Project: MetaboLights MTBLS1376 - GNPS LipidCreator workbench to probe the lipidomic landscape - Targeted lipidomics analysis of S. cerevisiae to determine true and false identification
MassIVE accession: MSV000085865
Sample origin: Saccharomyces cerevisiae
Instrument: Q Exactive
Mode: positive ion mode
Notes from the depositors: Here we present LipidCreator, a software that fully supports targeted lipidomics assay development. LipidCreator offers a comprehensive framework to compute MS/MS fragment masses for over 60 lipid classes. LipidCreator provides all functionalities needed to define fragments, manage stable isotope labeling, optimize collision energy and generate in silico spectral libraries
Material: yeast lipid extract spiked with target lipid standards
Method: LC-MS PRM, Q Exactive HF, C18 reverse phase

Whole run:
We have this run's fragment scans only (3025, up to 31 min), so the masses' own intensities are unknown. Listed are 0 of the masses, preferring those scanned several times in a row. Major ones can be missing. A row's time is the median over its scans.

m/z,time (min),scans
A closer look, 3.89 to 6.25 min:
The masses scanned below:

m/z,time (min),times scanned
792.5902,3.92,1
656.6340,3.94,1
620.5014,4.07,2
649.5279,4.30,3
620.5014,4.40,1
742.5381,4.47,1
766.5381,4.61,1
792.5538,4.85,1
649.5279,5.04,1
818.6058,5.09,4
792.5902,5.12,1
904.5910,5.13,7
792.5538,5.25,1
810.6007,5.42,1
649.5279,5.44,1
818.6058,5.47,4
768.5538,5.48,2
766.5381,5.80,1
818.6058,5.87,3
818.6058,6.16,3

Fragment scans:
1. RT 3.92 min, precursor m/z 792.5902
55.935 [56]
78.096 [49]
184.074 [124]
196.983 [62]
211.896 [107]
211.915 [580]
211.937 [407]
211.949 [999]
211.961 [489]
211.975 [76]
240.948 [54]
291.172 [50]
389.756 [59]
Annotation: Tentative composition C46H83NO7P+. This scan alone may not settle the call. Some main peaks are unassigned, so the spectrum may be mixed.

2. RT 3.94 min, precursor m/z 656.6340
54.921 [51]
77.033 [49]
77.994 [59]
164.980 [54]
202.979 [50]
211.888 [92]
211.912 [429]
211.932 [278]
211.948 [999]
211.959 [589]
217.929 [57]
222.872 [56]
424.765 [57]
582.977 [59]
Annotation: Likely inorganic or metal-containing ion. Estimated probability 0.80.

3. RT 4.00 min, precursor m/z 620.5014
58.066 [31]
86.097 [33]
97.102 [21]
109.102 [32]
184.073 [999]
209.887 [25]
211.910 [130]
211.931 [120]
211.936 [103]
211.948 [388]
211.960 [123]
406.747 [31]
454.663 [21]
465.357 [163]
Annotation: Tentative composition C34H71NO6P+. Estimated probability 0.69.

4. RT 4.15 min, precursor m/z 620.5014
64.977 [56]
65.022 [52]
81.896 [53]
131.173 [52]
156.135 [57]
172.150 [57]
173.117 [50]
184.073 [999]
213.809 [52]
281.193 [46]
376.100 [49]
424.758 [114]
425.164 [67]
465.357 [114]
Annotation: Likely the lipid CerP 34:0;O2 (C34H70NO6P, [M+H]+). This scan alone may not settle the call. Estimated probability 0.78.
Peak assignments: 173.117 C9H17O3+

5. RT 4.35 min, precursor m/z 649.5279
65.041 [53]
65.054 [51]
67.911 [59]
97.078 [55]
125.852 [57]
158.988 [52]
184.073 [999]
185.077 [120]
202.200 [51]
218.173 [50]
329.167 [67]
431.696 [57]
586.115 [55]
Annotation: Level 3: SM 30:0;O2 | C35H73N2O6P | [M+H]+.

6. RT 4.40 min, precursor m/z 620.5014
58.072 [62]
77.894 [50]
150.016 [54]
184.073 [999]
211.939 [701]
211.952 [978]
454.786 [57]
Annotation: Likely the lipid CerP 34:0;O2 (C34H70NO6P, [M+H]+). Some main peaks are unassigned, so the spectrum may be mixed.

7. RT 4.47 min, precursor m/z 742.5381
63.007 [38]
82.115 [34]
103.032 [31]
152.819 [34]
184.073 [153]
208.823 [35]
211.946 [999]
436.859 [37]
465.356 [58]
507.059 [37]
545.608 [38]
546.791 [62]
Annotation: Tentative composition C41H77NO8P+. Some main peaks are unassigned, so the spectrum may be mixed.

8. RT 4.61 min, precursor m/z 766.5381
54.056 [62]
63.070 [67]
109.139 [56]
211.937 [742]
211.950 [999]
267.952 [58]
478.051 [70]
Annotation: Tentative composition C43H77NO8P+. Some main peaks are unassigned, so the spectrum may be mixed.

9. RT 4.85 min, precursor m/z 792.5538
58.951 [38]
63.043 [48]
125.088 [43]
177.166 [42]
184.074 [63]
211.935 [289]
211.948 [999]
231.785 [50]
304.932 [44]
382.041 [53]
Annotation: Tentative composition C45H79NO8P+. Some main peaks are unassigned, so the spectrum may be mixed.

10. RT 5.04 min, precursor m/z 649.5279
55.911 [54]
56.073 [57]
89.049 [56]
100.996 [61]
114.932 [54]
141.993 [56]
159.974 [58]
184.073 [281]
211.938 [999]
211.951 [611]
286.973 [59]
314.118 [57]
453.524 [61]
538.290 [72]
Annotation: Tentative composition C35H74N2O6P+. Some main peaks are unassigned, so the spectrum may be mixed.

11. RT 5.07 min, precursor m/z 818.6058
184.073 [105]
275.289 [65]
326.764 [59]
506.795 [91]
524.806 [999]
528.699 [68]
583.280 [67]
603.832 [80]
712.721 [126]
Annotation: Tentative composition C48H85NO7P+. This scan alone may not settle the call. Some main peaks are unassigned, so the spectrum may be mixed.

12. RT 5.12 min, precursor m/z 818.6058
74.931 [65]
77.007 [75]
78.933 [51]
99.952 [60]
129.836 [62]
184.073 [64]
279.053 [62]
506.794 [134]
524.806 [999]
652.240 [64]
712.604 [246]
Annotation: Tentative composition C48H85NO7P+. Some main peaks are unassigned, so the spectrum may be mixed.

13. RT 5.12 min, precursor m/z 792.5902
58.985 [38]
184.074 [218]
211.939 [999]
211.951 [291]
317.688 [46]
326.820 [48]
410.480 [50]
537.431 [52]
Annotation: Tentative composition C46H83NO7P+. Some main peaks are unassigned, so the spectrum may be mixed.

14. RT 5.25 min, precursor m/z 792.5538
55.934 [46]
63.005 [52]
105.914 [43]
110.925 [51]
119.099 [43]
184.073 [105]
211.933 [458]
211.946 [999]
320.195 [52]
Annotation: Tentative composition C45H79NO8P+. This scan alone may not settle the call. Some main peaks are unassigned, so the spectrum may be mixed.

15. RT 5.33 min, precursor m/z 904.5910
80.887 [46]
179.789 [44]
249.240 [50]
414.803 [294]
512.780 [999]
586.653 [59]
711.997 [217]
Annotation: Tentative composition C47H87NO13P+. Some main peaks are unassigned, so the spectrum may be mixed.

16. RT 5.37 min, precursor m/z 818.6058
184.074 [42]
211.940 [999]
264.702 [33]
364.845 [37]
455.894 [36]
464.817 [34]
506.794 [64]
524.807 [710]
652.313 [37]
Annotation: Tentative composition C48H85NO7P+. This spectrum alone may not be enough to confirm it. Some main peaks are unassigned, so the spectrum may be mixed.

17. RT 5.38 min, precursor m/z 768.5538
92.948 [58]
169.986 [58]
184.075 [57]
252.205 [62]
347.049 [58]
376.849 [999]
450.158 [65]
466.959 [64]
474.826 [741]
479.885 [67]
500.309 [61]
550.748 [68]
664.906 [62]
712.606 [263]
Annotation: Tentative composition C43H79NO8P+. Some main peaks are unassigned, so the spectrum may be mixed.

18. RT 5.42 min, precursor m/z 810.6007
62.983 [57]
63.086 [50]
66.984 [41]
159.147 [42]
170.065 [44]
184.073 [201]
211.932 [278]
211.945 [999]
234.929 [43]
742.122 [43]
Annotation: Composition C46H85NO8P+; not identified further. This scan alone may not settle the call. Some main peaks are unassigned, so the spectrum may be mixed.

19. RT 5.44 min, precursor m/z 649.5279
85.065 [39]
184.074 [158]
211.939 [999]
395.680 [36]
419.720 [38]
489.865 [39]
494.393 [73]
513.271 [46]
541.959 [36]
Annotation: Tentative composition C35H74N2O6P+. Some main peaks are unassigned, so the spectrum may be mixed.

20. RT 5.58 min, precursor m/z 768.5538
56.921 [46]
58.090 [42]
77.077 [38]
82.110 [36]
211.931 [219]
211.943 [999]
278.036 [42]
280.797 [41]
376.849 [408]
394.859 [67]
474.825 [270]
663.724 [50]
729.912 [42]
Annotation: Tentative composition C43H79NO8P+. This scan alone may not settle the call. Some main peaks are unassigned, so the spectrum may be mixed.

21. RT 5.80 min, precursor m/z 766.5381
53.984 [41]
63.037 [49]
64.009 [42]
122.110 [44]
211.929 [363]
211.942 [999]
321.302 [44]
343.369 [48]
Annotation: Tentative composition C43H77NO8P+. Some main peaks are unassigned, so the spectrum may be mixed.

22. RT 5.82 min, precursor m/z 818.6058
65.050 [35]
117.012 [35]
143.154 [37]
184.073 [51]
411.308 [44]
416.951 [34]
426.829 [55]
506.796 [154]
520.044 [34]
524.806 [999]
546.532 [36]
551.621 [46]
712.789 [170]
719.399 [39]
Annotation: Tentative composition C48H85NO7P+. This scan alone may not settle the call. Some main peaks are unassigned, so the spectrum may be mixed.

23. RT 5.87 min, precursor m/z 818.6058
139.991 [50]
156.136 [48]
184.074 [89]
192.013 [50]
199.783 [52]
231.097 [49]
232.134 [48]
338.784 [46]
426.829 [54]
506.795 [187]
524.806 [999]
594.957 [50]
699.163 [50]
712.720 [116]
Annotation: Tentative composition C48H85NO7P+. This scan alone may not settle the call. Some main peaks are unassigned, so the spectrum may be mixed.

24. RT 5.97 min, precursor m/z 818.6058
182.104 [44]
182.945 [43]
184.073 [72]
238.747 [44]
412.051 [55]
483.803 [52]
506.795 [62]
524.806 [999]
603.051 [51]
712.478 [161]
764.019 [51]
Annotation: Tentative composition C48H85NO7P+. This scan alone may not settle the call. Some main peaks are unassigned, so the spectrum may be mixed.

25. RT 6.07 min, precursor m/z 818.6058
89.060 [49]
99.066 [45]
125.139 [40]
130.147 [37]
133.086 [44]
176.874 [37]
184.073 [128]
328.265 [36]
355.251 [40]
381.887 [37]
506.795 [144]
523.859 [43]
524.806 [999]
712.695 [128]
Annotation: Tentative composition C48H85NO7P+. This scan alone may not settle the call. Some main peaks are unassigned, so the spectrum may be mixed.

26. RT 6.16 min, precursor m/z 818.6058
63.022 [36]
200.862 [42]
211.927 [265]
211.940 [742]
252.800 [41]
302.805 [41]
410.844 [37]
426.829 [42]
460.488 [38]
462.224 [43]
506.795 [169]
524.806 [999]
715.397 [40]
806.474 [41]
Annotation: Tentative composition C48H85NO7P+. This scan alone may not settle the call. Some main peaks are unassigned, so the spectrum may be mixed.

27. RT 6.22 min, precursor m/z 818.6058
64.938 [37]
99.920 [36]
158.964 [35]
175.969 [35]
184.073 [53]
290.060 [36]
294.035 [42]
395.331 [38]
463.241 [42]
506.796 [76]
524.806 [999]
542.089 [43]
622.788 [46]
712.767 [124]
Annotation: Tentative composition C48H85NO7P+. This scan alone may not settle the call. Some main peaks are unassigned, so the spectrum may be mixed.

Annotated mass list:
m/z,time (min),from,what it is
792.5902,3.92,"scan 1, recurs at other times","tentatively C46H83NO7P+ (the spectrum may be mixed) (perhaps background, or a peak's tail)"
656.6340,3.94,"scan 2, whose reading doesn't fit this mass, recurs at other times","no label (perhaps background, or a peak's tail)"
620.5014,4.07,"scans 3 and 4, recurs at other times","likely CerP 34:0;O2, C34H70NO6P [M+H]+ (perhaps background, or a peak's tail)"
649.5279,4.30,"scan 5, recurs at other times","SM 30:0;O2, C35H73N2O6P [M+H]+ (perhaps background, or a peak's tail)"
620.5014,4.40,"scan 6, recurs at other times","likely CerP 34:0;O2, C34H70NO6P [M+H]+ (the spectrum may be mixed) (perhaps background, or a peak's tail)"
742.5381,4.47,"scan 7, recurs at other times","tentatively C41H77NO8P+ (the spectrum may be mixed) (perhaps background, or a peak's tail)"
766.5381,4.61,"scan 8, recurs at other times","tentatively C43H77NO8P+ (the spectrum may be mixed) (perhaps background, or a peak's tail)"
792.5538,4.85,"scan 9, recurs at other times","tentatively C45H79NO8P+ (the spectrum may be mixed) (perhaps background, or a peak's tail)"
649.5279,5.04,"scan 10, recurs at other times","tentatively C35H74N2O6P+ (the spectrum may be mixed) (perhaps background, or a peak's tail)"
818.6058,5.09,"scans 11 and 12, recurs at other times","tentatively C48H85NO7P+ (the spectrum may be mixed) (perhaps background, or a peak's tail)"
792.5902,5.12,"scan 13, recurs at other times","tentatively C46H83NO7P+ (the spectrum may be mixed) (perhaps background, or a peak's tail)"
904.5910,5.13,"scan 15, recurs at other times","tentatively C47H87NO13P+ (the spectrum may be mixed) (perhaps background, or a peak's tail)"
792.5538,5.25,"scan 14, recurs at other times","tentatively C45H79NO8P+ (the spectrum may be mixed) (perhaps background, or a peak's tail)"
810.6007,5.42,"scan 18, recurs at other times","probably C46H85NO8P+ (the spectrum may be mixed) (perhaps background, or a peak's tail)"
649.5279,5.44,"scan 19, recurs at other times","tentatively C35H74N2O6P+ (the spectrum may be mixed) (perhaps background, or a peak's tail)"
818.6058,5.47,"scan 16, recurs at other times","tentatively C48H85NO7P+ (the spectrum may be mixed) (perhaps background, or a peak's tail)"
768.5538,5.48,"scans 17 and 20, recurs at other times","tentatively C43H79NO8P+ (the spectrum may be mixed) (perhaps background, or a peak's tail)"
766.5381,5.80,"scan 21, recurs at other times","tentatively C43H77NO8P+ (the spectrum may be mixed) (perhaps background, or a peak's tail)"
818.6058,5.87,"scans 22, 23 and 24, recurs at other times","tentatively C48H85NO7P+ (the spectrum may be mixed) (perhaps background, or a peak's tail)"
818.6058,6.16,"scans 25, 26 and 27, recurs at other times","tentatively C48H85NO7P+ (the spectrum may be mixed) (perhaps background, or a peak's tail)"